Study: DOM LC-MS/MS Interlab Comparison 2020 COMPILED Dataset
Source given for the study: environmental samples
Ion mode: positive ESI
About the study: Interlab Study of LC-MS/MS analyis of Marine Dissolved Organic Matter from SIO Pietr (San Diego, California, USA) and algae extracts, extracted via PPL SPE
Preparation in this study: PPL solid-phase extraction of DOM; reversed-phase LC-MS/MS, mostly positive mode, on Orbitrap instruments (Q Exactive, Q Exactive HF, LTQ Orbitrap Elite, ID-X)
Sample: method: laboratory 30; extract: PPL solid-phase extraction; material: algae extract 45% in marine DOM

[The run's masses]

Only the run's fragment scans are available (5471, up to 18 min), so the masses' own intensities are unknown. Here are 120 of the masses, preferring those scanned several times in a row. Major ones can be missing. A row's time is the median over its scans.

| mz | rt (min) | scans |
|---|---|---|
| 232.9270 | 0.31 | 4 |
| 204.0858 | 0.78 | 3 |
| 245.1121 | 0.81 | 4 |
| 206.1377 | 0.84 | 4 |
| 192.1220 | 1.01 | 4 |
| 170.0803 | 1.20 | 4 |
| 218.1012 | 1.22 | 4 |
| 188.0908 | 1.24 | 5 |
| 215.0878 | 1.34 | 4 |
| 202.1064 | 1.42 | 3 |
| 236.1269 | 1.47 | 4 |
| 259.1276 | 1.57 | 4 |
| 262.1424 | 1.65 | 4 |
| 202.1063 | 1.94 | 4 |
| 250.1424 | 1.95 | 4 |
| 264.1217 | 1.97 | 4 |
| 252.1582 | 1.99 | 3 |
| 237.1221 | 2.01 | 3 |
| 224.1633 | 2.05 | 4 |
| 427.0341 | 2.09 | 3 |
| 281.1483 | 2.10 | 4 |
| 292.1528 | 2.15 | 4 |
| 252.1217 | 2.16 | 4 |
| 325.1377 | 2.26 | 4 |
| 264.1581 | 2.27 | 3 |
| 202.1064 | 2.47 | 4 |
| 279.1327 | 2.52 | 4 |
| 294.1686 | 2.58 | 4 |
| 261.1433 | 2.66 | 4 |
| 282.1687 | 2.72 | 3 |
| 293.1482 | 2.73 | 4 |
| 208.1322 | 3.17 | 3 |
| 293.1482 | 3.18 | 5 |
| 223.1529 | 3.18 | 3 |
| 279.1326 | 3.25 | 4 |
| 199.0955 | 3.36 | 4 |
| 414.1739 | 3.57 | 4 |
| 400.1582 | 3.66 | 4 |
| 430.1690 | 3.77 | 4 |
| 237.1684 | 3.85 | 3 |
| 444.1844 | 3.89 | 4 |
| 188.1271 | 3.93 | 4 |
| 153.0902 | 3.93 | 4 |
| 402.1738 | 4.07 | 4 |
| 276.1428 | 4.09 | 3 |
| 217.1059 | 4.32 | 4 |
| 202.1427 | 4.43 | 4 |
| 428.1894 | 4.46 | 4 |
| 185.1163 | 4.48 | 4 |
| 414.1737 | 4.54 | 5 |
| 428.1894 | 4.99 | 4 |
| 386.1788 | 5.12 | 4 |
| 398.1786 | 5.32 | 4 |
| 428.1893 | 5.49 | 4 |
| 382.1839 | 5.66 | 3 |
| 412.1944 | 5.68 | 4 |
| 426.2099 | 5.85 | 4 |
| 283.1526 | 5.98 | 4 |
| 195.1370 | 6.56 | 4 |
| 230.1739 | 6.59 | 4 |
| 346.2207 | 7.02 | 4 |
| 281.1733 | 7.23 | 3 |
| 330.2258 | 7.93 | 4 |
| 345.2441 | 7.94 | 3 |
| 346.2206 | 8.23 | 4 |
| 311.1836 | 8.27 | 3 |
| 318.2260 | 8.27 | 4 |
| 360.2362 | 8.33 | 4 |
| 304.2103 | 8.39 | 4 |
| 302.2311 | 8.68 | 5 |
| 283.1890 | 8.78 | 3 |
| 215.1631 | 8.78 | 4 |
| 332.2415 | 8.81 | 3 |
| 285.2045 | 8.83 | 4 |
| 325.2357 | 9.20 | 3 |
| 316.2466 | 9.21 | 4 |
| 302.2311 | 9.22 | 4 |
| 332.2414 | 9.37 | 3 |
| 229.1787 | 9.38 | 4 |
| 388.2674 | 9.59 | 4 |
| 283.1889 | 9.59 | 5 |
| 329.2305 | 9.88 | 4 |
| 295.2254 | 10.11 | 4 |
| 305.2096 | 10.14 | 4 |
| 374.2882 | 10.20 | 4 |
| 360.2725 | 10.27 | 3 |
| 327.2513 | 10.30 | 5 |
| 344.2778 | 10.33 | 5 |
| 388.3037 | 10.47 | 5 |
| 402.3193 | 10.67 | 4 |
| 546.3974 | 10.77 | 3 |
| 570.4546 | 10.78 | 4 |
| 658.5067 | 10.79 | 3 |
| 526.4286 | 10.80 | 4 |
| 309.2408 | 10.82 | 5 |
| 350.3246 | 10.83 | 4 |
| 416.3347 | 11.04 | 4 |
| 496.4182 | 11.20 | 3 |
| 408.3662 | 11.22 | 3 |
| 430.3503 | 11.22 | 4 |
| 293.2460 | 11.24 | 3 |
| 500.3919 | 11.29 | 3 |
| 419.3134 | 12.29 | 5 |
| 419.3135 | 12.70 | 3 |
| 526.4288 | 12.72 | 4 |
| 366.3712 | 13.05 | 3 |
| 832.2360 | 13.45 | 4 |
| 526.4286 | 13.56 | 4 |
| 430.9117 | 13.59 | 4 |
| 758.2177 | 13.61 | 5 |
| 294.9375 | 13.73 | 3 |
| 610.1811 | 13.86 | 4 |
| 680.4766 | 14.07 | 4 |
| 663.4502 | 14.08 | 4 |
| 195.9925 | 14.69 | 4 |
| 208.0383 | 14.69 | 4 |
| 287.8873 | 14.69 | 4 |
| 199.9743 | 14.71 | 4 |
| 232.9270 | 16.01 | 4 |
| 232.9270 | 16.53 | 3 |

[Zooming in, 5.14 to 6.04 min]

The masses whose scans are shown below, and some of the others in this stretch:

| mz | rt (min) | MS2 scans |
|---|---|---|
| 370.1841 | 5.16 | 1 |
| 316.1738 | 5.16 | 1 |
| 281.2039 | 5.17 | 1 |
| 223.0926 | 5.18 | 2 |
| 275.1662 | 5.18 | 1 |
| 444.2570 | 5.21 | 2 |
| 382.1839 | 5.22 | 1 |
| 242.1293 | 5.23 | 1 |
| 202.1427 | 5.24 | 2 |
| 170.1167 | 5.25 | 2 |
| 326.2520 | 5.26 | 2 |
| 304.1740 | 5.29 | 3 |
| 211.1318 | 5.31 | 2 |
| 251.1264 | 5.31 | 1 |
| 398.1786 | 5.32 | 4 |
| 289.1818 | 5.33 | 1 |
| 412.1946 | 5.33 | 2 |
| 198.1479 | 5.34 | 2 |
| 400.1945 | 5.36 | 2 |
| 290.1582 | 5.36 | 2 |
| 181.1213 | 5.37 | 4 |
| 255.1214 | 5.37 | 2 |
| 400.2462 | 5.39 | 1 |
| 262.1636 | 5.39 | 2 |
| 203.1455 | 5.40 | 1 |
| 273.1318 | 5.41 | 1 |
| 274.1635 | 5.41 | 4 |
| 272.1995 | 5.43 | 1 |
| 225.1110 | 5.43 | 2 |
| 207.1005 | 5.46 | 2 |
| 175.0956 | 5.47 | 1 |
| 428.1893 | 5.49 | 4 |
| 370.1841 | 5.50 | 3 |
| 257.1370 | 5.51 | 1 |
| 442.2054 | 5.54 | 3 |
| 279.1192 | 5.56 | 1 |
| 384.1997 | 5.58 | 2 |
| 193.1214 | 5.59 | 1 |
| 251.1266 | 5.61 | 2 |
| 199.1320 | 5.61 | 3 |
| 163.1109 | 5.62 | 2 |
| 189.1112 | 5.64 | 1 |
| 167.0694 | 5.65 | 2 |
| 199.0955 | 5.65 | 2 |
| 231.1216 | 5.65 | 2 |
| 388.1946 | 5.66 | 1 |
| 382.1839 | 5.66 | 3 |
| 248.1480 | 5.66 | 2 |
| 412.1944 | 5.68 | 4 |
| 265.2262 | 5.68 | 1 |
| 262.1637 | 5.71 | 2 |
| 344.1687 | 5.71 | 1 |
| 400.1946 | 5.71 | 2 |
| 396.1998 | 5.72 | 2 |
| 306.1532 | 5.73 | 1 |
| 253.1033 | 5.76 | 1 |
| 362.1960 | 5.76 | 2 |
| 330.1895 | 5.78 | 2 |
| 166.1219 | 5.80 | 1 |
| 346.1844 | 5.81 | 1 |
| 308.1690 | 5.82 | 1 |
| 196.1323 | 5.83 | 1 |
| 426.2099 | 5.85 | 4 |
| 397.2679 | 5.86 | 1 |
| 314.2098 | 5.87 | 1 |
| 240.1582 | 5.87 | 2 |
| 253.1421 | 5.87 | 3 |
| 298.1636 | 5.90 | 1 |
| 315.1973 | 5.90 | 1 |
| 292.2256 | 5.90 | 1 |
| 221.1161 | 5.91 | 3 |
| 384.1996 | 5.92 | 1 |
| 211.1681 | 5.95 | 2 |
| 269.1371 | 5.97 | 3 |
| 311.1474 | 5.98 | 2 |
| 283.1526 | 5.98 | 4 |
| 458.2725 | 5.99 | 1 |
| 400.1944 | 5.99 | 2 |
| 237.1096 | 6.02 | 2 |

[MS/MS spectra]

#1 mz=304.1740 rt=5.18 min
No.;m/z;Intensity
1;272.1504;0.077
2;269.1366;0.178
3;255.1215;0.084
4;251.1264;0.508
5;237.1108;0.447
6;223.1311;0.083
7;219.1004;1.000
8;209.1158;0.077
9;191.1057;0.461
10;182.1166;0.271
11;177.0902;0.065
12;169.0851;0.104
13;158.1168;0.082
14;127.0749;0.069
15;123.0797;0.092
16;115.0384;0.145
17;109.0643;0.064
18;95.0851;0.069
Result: The ion is C14H26NO6+. (p = 1.00).
Peaks: 95.0851 C7H11+; 109.0643 C7H9O+; 115.0384 C5H7O3+; 123.0797 C8H11O+; 127.0749 C7H11O2+; 158.1168 C8H16NO2+; 169.0851 C9H13O3+; 177.0902 C11H13O2+; 182.1166 C10H16NO2+; 191.1057 C12H15O2+; 209.1158 C12H17O3+; 219.1004 C13H15O3+; 223.1311 C13H19O3+; 237.1108 C13H17O4+; 251.1264 C14H19O4+; 255.1215 C13H19O5+; 269.1366 C14H21O5+

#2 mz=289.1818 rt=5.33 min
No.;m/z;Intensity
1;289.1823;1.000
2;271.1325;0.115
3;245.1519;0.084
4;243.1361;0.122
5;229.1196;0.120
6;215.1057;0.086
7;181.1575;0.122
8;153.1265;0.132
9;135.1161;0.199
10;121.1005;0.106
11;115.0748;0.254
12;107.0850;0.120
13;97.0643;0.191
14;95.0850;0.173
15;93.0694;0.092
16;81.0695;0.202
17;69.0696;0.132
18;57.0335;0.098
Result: Low-mass fragments fit 153.1265 C10H17O+, 115.0748 C6H11O2+, 97.0643 C6H9O+, 95.0850 C7H11+, 81.0695 C6H9+, 69.0696 C5H9+, 57.0335 C3H5O+. Formula candidates: C15H29O3S+ 0.24.

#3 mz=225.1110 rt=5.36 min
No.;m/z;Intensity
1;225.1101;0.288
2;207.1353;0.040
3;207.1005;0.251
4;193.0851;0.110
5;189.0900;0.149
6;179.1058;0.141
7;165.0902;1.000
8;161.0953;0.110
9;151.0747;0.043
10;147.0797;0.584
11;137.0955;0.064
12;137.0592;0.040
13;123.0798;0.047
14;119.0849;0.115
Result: The ion is C12H17O4+. (p = 1.00).
Peaks: 119.0849 C9H11+; 123.0798 C8H11O+; 137.0592 C8H9O2+; 137.0955 C9H13O+; 147.0797 C10H11O+; 151.0747 C9H11O2+; 161.0953 C11H13O+; 165.0902 C10H13O2+; 179.1058 C11H15O2+; 189.0900 C12H13O2+; 193.0851 C11H13O3+; 207.1005 C12H15O3+; 225.1101 C12H17O4+ (precursor)

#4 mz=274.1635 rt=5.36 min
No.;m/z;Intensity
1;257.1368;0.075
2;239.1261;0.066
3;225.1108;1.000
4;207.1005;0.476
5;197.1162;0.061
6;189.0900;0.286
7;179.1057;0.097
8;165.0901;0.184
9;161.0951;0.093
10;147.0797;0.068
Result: The ion is C13H24NO5+. (p = 1.00).
Peaks: 147.0797 C10H11O+; 161.0951 C11H13O+; 165.0901 C10H13O2+; 179.1057 C11H15O2+; 189.0900 C12H13O2+; 197.1162 C11H17O3+; 207.1005 C12H15O3+; 225.1108 C12H17O4+; 239.1261 C13H19O4+; 257.1368 C13H21O5+

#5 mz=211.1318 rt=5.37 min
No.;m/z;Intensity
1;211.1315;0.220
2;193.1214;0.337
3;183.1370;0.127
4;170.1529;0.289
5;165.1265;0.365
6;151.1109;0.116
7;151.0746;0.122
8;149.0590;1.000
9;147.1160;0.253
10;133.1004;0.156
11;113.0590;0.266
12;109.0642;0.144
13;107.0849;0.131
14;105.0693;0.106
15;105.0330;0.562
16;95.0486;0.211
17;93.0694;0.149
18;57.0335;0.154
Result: The ion is C12H19O3+. Possibly formed in the source. (p = 1.00).
Peaks: 57.0335 C3H5O+; 93.0694 C7H9+; 95.0486 C6H7O+; 105.0330 C7H5O+; 105.0693 C8H9+; 107.0849 C8H11+; 109.0642 C7H9O+; 113.0590 C6H9O2+; 133.1004 C10H13+; 147.1160 C11H15+; 149.0590 C9H9O2+; 151.0746 C9H11O2+; 151.1109 C10H15O+; 165.1265 C11H17O+; 183.1370 C11H19O2+; 193.1214 C12H17O2+; 211.1315 C12H19O3+ (precursor)

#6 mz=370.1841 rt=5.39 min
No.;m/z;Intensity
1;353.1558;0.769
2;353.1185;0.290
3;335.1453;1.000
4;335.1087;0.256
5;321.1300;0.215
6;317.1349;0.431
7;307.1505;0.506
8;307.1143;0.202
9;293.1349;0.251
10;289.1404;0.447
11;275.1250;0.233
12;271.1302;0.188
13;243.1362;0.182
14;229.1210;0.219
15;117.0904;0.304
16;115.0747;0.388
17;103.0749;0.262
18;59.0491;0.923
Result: Ion formula probably C18H28NO7+. This ion alone may not settle the call.

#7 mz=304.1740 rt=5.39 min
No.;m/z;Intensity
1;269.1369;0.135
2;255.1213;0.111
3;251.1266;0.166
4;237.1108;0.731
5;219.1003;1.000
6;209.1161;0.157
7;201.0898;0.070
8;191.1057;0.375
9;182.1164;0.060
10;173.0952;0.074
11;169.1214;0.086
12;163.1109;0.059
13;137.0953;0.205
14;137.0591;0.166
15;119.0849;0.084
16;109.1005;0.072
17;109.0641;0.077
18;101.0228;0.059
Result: The ion is C14H26NO6+. (p = 1.00).
Peaks: 101.0228 C4H5O3+; 109.0641 C7H9O+; 109.1005 C8H13+; 119.0849 C9H11+; 137.0591 C8H9O2+; 137.0953 C9H13O+; 163.1109 C11H15O+; 169.1214 C10H17O2+; 173.0952 C12H13O+; 182.1164 C10H16NO2+; 191.1057 C12H15O2+; 201.0898 C13H13O2+; 209.1161 C12H17O3+; 219.1003 C13H15O3+; 237.1108 C13H17O4+; 251.1266 C14H19O4+; 255.1213 C13H19O5+; 269.1369 C14H21O5+

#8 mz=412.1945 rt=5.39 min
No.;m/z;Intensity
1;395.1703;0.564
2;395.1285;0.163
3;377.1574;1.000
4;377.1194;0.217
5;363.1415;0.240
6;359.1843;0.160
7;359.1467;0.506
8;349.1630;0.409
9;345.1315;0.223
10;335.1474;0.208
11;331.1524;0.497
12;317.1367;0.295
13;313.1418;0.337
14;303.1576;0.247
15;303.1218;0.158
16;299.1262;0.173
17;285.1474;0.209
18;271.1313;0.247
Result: Ion C20H30NO8+, likely [M+NH4]+ of C20H26O8; structure open. (p = 0.95).
Peaks: 271.1313 C17H19O3+; 285.1474 C18H21O3+; 299.1262 C18H19O4+; 303.1218 C17H19O5+; 303.1576 C18H23O4+; 313.1418 C19H21O4+; 317.1367 C18H21O5+; 331.1524 C19H23O5+; 335.1474 C18H23O6+; 345.1315 C19H21O6+; 349.1630 C19H25O6+; 359.1467 C20H23O6+; 363.1415 C19H23O7+; 377.1574 C20H25O7+

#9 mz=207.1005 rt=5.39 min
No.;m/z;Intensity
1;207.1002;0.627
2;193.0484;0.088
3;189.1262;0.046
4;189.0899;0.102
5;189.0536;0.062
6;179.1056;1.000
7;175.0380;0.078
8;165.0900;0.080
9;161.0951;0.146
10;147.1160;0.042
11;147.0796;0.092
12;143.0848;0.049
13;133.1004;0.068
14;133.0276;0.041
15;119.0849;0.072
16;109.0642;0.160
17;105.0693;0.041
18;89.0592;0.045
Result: The ion is C12H15O3+. (p = 1.00).
Peaks: 105.0693 C8H9+; 109.0642 C7H9O+; 119.0849 C9H11+; 133.0276 C8H5O2+; 133.1004 C10H13+; 143.0848 C11H11+; 147.0796 C10H11O+; 161.0951 C11H13O+; 165.0900 C10H13O2+; 179.1056 C11H15O2+; 189.0899 C12H13O2+; 207.1002 C12H15O3+ (precursor)

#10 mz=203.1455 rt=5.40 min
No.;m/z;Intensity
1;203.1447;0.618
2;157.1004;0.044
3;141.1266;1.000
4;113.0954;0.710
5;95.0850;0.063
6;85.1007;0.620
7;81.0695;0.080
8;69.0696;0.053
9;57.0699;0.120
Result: Ion C11H23OS+, likely [M]+ of C11H23OS; structure open. (p = 0.89).
Peaks: 57.0699 C4H9+; 69.0696 C5H9+; 81.0695 C6H9+; 85.1007 C6H13+; 95.0850 C7H11+; 113.0954 C7H13O+; 141.1266 C9H17O+; 203.1447 C11H23OS+ (precursor)
Chance of each structure for C11H23OS [M]+: CCCCCCC(=O)CC[S+](C)C (in silico): 0.20; none of these: 0.80

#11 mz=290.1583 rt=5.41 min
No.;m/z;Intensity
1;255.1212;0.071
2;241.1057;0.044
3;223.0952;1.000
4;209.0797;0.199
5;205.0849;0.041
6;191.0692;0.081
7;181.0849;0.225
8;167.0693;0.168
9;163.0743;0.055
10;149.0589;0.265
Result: Ion C13H24NO6+, likely [M+NH4]+ of C13H20O6; structure open. (p = 0.99).
Peaks: 149.0589 C9H9O2+; 163.0743 C10H11O2+; 181.0849 C10H13O3+; 191.0692 C11H11O3+; 205.0849 C12H13O3+; 209.0797 C11H13O4+; 223.0952 C12H15O4+; 241.1057 C12H17O5+; 255.1212 C13H19O5+

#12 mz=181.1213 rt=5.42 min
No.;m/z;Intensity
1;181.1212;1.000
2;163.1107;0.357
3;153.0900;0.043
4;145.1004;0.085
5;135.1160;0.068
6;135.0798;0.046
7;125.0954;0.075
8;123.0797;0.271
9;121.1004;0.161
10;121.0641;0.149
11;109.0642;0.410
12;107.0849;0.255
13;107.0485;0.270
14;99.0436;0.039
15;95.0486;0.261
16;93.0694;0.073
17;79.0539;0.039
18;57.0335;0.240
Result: The ion is C11H17O2+. (p = 0.99).
Peaks: 57.0335 C3H5O+; 79.0539 C6H7+; 93.0694 C7H9+; 95.0486 C6H7O+; 99.0436 C5H7O2+; 107.0485 C7H7O+; 107.0849 C8H11+; 109.0642 C7H9O+; 121.0641 C8H9O+; 121.1004 C9H13+; 123.0797 C8H11O+; 125.0954 C8H13O+; 135.0798 C9H11O+; 135.1160 C10H15+; 145.1004 C11H13+; 153.0900 C9H13O2+; 163.1107 C11H15O+; 181.1212 C11H17O2+ (precursor)

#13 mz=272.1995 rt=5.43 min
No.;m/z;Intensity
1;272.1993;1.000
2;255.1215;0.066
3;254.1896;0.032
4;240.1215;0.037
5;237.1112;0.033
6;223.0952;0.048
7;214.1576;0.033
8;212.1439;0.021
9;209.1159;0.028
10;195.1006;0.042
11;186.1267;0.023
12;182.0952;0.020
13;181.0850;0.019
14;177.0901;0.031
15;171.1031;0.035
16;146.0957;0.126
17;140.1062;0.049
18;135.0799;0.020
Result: Ion formula probably C18H26NO+.

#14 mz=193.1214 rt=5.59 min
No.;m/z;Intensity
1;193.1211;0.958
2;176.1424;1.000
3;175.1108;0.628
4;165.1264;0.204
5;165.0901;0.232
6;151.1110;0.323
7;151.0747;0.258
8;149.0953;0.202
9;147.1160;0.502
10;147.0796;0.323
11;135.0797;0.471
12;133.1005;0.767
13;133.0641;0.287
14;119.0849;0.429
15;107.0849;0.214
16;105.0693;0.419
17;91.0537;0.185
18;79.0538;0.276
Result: The ion is C12H17O2+. (p = 1.00).
Peaks: 79.0538 C6H7+; 91.0537 C7H7+; 105.0693 C8H9+; 107.0849 C8H11+; 119.0849 C9H11+; 133.0641 C9H9O+; 133.1005 C10H13+; 135.0797 C9H11O+; 147.0796 C10H11O+; 147.1160 C11H15+; 149.0953 C10H13O+; 151.0747 C9H11O2+; 151.1110 C10H15O+; 165.0901 C10H13O2+; 165.1264 C11H17O+; 175.1108 C12H15O+; 193.1211 C12H17O2+ (precursor)

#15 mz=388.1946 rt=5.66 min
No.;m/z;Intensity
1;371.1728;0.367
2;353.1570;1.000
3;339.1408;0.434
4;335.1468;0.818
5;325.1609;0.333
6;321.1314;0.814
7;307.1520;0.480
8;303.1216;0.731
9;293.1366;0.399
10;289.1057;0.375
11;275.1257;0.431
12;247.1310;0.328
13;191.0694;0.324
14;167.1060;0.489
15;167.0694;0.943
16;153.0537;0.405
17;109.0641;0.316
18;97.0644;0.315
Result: Ion C18H30NO8+, likely [M+NH4]+ of C18H26O8; structure open. (p = 0.96).
Peaks: 97.0644 C6H9O+; 109.0641 C7H9O+; 153.0537 C8H9O3+; 167.0694 C9H11O3+; 167.1060 C10H15O2+; 191.0694 C11H11O3+; 247.1310 C15H19O3+; 275.1257 C16H19O4+; 289.1057 C16H17O5+; 293.1366 C16H21O5+; 303.1216 C17H19O5+; 307.1520 C17H23O5+; 321.1314 C17H21O6+; 335.1468 C18H23O6+; 353.1570 C18H25O7+

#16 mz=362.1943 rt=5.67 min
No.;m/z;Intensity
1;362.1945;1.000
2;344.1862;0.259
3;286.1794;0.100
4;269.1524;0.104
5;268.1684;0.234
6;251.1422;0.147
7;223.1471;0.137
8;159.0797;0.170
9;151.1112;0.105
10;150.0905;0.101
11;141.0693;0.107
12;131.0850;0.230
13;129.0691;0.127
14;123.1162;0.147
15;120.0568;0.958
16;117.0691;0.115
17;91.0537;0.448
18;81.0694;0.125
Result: Ion C20H28NO5+, likely [M+H]+ of C20H27NO5; structure open. (p = 0.81).
Peaks: 81.0694 C6H9+; 91.0537 C7H7+; 117.0691 C9H9+; 120.0568 C8H8O+•; 123.1162 C9H15+; 129.0691 C10H9+; 131.0850 C10H11+; 141.0693 C11H9+; 150.0905 C9H12NO+; 151.1112 C10H15O+; 159.0797 C11H11O+; 223.1471 C17H19+; 251.1422 C18H19O+; 268.1684 C18H22NO+; 269.1524 C18H21O2+; 286.1794 C18H24NO2+; 362.1945 C20H28NO5+ (precursor)

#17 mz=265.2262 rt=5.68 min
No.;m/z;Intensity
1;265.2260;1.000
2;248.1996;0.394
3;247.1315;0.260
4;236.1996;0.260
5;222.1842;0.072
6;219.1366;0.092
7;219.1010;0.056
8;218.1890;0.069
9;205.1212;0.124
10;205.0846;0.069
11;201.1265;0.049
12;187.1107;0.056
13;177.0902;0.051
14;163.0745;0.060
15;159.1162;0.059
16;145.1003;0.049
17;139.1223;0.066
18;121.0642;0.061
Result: Ion formula probably C16H29N2O+. (p = 0.59).
Peaks: 121.0642 C8H9O+; 139.1223 C8H15N2+; 145.1003 C11H13+; 218.1890 C15H24N+; 222.1842 C14H24NO+; 236.1996 C15H26NO+; 248.1996 C16H26NO+; 265.2260 C16H29N2O+ (precursor)

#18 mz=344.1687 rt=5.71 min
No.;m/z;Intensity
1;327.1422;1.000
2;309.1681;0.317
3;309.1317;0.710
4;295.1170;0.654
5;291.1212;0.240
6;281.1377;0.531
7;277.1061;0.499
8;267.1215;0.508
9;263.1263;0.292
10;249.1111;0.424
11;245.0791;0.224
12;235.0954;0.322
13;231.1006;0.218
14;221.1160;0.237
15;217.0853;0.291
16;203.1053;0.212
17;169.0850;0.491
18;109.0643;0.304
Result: Ion C16H26NO7+, likely [M+NH4]+ of C16H22O7; structure open. (p = 0.92).
Peaks: 109.0643 C7H9O+; 169.0850 C9H13O3+; 203.1053 C13H15O2+; 217.0853 C13H13O3+; 221.1160 C13H17O3+; 231.1006 C14H15O3+; 235.0954 C13H15O4+; 245.0791 C14H13O4+; 249.1111 C14H17O4+; 263.1263 C15H19O4+; 267.1215 C14H19O5+; 277.1061 C15H17O5+; 281.1377 C15H21O5+; 291.1212 C16H19O5+; 295.1170 C15H19O6+; 309.1317 C16H21O6+; 327.1422 C16H23O7+

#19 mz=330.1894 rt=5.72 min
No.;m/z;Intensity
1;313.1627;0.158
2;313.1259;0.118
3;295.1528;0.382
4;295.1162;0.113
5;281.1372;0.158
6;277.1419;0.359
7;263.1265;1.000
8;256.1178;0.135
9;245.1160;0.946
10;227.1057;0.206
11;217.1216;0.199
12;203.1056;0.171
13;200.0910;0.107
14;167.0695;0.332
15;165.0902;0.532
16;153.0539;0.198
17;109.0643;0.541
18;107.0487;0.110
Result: Ion C16H28NO6+, likely [M+NH4]+ of C16H24O6; structure open. (p = 0.99).
Peaks: 107.0487 C7H7O+; 109.0643 C7H9O+; 153.0539 C8H9O3+; 165.0902 C10H13O2+; 167.0695 C9H11O3+; 200.0910 C9H14NO4+; 203.1056 C13H15O2+; 217.1216 C14H17O2+; 227.1057 C15H15O2+; 245.1160 C15H17O3+; 263.1265 C15H19O4+; 277.1419 C16H21O4+; 281.1372 C15H21O5+; 295.1528 C16H23O5+; 313.1627 C16H25O6+

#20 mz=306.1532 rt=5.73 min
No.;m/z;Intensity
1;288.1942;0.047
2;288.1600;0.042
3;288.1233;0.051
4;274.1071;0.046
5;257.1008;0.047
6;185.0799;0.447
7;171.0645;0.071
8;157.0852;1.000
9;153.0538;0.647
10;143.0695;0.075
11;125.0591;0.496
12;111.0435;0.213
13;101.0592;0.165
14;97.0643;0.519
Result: Ion C13H24NO7+, likely [M+NH4]+ of C13H20O7; structure open. (p = 0.96).
Peaks: 97.0643 C6H9O+; 101.0592 C5H9O2+; 111.0435 C6H7O2+; 125.0591 C7H9O2+; 143.0695 C7H11O3+; 153.0538 C8H9O3+; 157.0852 C8H13O3+; 171.0645 C8H11O4+; 185.0799 C9H13O4+; 257.1008 C12H17O6+

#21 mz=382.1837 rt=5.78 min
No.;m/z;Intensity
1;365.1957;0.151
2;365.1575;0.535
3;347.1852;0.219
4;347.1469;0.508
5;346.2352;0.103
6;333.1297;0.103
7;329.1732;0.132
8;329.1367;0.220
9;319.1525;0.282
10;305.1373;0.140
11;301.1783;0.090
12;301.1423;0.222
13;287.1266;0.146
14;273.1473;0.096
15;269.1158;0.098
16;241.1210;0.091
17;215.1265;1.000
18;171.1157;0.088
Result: The ion is C19H28NO7+. (p = 1.00).
Peaks: 171.1157 C13H15+; 215.1265 C11H19O4+; 241.1210 C16H17O2+; 269.1158 C17H17O3+; 273.1473 C17H21O3+; 287.1266 C17H19O4+; 301.1423 C18H21O4+; 305.1373 C17H21O5+; 319.1525 C18H23O5+; 329.1367 C19H21O5+; 347.1469 C19H23O6+; 365.1575 C19H25O7+

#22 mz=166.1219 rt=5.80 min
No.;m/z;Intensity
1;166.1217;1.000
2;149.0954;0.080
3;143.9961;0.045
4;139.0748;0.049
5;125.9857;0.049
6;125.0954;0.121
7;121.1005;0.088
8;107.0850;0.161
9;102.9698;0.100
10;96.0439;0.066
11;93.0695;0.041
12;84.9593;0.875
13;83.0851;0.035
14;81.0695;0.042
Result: The ion is C10H16NO+.

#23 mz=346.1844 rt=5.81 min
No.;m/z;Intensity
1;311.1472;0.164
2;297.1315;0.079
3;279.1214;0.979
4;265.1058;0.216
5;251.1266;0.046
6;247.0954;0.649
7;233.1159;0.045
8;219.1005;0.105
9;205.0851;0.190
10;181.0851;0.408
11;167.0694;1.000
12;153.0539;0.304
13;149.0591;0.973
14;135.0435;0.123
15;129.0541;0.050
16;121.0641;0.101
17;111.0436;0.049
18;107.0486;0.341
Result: Ion C16H28NO7+, likely [M+NH4]+ of C16H24O7; structure open. (p = 0.97).
Peaks: 107.0486 C7H7O+; 111.0436 C6H7O2+; 121.0641 C8H9O+; 129.0541 C6H9O3+; 135.0435 C8H7O2+; 149.0591 C9H9O2+; 153.0539 C8H9O3+; 167.0694 C9H11O3+; 181.0851 C10H13O3+; 219.1005 C13H15O3+; 233.1159 C14H17O3+; 247.0954 C14H15O4+; 251.1266 C14H19O4+; 265.1058 C14H17O5+; 279.1214 C15H19O5+; 297.1315 C15H21O6+; 311.1472 C16H23O6+

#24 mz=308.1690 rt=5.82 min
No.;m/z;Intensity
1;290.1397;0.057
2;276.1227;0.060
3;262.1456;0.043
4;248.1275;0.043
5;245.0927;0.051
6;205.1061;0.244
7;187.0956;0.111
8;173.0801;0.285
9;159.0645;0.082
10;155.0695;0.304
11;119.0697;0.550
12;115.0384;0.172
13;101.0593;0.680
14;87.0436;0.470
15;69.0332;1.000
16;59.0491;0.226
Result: Ion C13H26NO7+, likely [M+NH4]+ of C13H22O7; structure open. (p = 0.97). Class: Carboxylic acids and derivatives.
Peaks: 59.0491 C3H7O+; 69.0332 C4H5O+; 87.0436 C4H7O2+; 101.0593 C5H9O2+; 115.0384 C5H7O3+; 119.0697 C5H11O3+; 155.0695 C8H11O3+; 159.0645 C7H11O4+; 173.0801 C8H13O4+; 187.0956 C9H15O4+; 205.1061 C9H17O5+
Chance of each structure for C13H22O7 [M+NH4]+: COC(=O)CC(C)OC(=O)CC(C)OC(=O)CC(C)O: 0.46; none of these: 0.54

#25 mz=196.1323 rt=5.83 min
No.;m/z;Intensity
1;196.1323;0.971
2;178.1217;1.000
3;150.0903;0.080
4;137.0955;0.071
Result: Level 3: related to the [M+H]+ ion of Metaraminol, CC(N)C(O)c1cccc(O)c1, with +C2H4 (+28.0313 Da). 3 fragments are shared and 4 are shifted. Ion C11H18NO2+, neutral C11H17NO2. The link is tentative.
Peaks: 137.0955 C9H13O+; 150.0903 C9H12NO+; 178.1217 C11H16NO+; 196.1323 C11H18NO2+ (precursor)

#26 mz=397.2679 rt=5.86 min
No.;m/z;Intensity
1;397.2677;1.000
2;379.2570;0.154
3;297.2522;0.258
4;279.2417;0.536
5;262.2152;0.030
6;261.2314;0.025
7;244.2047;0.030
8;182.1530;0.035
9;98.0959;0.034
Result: Ion formula probably C21H37N2O5+. (p = 0.57).
Peaks: 98.0959 C6H12N+; 182.1530 C11H20NO+; 244.2047 C17H26N+; 261.2314 C17H29N2+; 262.2152 C17H28NO+; 279.2417 C17H31N2O+; 297.2522 C17H33N2O2+; 379.2570 C21H35N2O4+; 397.2677 C21H37N2O5+ (precursor)

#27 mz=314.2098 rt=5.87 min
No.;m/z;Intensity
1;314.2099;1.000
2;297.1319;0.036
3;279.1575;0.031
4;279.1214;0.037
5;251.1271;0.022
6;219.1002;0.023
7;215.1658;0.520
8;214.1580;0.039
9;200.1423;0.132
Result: Ion C20H28NO2+, likely [M+H]+ of C20H27NO2; structure open. (p = 0.72).
Peaks: 200.1423 C14H18N+; 214.1580 C15H20N+; 215.1658 C15H21N+•; 314.2099 C20H28NO2+ (precursor)

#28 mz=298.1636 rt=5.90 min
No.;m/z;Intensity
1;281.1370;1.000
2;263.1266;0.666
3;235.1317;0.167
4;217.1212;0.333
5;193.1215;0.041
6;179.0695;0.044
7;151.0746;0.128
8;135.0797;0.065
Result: Ion C15H24NO5+, likely [M+NH4]+ of C15H20O5; structure open. (p = 0.99).
Peaks: 135.0797 C9H11O+; 151.0746 C9H11O2+; 179.0695 C10H11O3+; 193.1215 C12H17O2+; 217.1212 C14H17O2+; 235.1317 C14H19O3+; 263.1266 C15H19O4+; 281.1370 C15H21O5+

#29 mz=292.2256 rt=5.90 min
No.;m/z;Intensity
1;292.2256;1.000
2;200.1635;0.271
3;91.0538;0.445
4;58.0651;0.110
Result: Ion C18H30NO2+, likely [M]+ of C18H30NO2; structure open. (p = 0.92). Class: Benzene and substituted derivatives.
Peaks: 58.0651 C3H8N+; 91.0538 C7H7+; 200.1635 C11H22NO2+; 292.2256 C18H30NO2+ (precursor)
Chance of each structure for C18H30NO2 [M]+: C[N+](C)(CCCCCCCCC(=O)O)Cc1ccccc1 (in silico): 0.13; none of these: 0.87

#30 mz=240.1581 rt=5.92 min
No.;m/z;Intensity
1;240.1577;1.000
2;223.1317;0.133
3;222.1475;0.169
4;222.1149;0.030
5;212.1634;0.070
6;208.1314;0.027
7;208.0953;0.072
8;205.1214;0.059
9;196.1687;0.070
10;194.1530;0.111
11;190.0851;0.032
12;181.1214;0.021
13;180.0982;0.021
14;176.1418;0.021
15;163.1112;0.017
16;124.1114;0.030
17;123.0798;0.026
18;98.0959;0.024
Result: The ion is C13H22NO3+. (p = 1.00).
Peaks: 98.0959 C6H12N+; 123.0798 C8H11O+; 124.1114 C8H14N+; 163.1112 C11H15O+; 176.1418 C12H18N+; 181.1214 C11H17O2+; 194.1530 C12H20NO+; 196.1687 C12H22NO+; 205.1214 C13H17O2+; 208.1314 C12H18NO2+; 212.1634 C12H22NO2+; 222.1475 C13H20NO2+; 223.1317 C13H19O3+; 240.1577 C13H22NO3+ (precursor)

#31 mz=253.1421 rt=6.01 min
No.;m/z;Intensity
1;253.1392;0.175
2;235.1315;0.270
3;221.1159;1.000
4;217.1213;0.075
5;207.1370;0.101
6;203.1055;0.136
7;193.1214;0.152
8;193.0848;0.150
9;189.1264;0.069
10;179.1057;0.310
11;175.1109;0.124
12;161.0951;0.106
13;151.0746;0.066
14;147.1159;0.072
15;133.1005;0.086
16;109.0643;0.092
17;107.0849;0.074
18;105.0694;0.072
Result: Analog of Methyl jasmonate (CCC=CCC1C(=O)CCC1CC(=O)OC); mass difference +27.9949, +CO. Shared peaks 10, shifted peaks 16. So [M+H]+ of C14H20O4. The link is tentative.
Peaks: 105.0694 C8H9+; 107.0849 C8H11+; 109.0643 C7H9O+; 133.1005 C10H13+; 147.1159 C11H15+; 151.0746 C9H11O2+; 161.0951 C11H13O+; 175.1109 C12H15O+; 179.1057 C11H15O2+; 189.1264 C13H17O+; 193.0848 C11H13O3+; 193.1214 C12H17O2+; 203.1055 C13H15O2+; 207.1370 C13H19O2+; 217.1213 C14H17O2+; 221.1159 C13H17O3+; 235.1315 C14H19O3+; 253.1392 C14H21O4+ (precursor)

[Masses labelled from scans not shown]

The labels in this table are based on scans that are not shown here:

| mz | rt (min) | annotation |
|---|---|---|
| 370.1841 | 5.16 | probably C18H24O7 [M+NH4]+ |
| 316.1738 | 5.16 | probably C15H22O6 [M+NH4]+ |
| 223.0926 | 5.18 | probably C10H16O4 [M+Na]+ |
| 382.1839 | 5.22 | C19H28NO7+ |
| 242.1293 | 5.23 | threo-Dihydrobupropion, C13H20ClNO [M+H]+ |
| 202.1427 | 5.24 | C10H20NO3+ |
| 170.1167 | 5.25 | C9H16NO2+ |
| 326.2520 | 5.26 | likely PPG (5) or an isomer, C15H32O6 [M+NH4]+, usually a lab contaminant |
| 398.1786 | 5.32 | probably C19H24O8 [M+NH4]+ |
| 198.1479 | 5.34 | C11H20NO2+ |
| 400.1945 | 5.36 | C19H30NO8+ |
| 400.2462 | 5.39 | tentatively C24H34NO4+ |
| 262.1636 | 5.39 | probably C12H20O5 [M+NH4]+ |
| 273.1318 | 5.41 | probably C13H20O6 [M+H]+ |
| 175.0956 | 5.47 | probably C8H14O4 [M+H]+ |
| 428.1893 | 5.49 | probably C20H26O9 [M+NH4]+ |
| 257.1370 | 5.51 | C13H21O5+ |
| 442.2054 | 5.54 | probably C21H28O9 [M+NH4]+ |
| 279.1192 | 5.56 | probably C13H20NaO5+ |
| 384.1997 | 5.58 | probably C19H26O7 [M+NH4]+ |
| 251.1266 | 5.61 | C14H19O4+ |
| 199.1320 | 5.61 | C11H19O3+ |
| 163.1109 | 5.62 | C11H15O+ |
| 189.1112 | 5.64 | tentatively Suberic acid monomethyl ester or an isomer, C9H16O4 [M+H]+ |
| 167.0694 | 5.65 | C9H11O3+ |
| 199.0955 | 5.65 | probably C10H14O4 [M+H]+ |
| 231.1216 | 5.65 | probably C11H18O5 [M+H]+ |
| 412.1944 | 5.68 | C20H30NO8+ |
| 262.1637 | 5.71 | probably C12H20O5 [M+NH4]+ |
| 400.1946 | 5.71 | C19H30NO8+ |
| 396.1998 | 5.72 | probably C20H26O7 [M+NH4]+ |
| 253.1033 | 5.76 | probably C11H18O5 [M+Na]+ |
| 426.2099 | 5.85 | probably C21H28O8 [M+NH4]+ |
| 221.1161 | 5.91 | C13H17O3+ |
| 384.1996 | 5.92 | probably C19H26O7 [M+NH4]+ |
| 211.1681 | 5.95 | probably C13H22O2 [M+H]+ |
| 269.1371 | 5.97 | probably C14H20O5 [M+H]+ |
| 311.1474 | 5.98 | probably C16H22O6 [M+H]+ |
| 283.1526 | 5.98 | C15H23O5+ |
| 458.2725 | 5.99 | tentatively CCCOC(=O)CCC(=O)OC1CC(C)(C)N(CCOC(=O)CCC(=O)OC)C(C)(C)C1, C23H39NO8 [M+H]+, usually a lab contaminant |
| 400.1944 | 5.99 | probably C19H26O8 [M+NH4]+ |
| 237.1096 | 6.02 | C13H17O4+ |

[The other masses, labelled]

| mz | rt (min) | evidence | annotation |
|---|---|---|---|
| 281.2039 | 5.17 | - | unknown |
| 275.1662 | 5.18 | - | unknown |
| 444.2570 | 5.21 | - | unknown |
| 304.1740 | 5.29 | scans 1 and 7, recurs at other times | C14H26NO6+ (perhaps background, or a peak's tail) |
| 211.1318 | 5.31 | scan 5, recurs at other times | C12H19O3+ (perhaps background, or a peak's tail) |
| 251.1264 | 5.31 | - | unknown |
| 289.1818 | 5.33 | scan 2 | unknown |
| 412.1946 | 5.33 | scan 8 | probably C20H26O8 [M+NH4]+ |
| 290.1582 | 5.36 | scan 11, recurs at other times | probably C13H20O6 [M+NH4]+ (perhaps background, or a peak's tail) |
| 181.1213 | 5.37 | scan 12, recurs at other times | C11H17O2+ (perhaps background, or a peak's tail) |
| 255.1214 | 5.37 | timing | probably [M+H-H2O]+ of the molecule that gives 273.1318 (C13H20O6) |
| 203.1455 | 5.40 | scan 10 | probably C11H23OS [M]+ |
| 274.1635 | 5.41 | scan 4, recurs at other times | C13H24NO5+ (perhaps background, or a peak's tail) |
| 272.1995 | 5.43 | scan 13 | tentatively C18H26NO+ |
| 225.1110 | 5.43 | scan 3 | C12H17O4+ |
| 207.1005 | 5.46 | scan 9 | C12H15O3+ |
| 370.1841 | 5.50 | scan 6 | tentatively C18H28NO7+ |
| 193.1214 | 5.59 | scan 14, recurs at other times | C12H17O2+ (perhaps background, or a peak's tail) |
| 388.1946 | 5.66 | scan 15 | probably C18H26O8 [M+NH4]+ |
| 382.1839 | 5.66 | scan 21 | C19H28NO7+ |
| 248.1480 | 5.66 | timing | probably [M+NH4]+ of the molecule that gives 231.1216 (C11H18O5) |
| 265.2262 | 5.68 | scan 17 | tentatively C16H29N2O+ |
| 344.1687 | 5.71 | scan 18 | probably C16H22O7 [M+NH4]+ |
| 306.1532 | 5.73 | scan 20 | probably C13H20O7 [M+NH4]+ |
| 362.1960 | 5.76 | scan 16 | probably C20H27NO5 [M+H]+ |
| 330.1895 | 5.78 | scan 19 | probably C16H24O6 [M+NH4]+ |
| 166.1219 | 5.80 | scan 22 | probably C10H16NO+ |
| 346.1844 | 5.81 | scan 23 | probably C16H24O7 [M+NH4]+ |
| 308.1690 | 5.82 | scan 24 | probably C13H22O7 [M+NH4]+ |
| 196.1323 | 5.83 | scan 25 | probably C11H17NO2 [M+H]+ |
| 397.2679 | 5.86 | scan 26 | tentatively C21H37N2O5+ |
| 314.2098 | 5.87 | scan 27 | probably C20H27NO2 [M+H]+ |
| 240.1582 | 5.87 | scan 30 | C13H22NO3+ |
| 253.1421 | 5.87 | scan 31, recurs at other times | probably C14H20O4 [M+H]+ (perhaps background, or a peak's tail) |
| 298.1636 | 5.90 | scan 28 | probably C15H20O5 [M+NH4]+ |
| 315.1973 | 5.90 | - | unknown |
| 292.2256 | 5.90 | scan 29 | probably C18H30NO2 [M]+ |

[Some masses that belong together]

- At 5.41 min, 2 masses probably come from one molecule, C13H20O6: 273.1318 [M+H]+ and 255.1214 [M+H-H2O]+.
- At 5.65 min, 2 masses probably come from one molecule, C11H18O5: 231.1216 [M+H]+ and 248.1480 [M+NH4]+.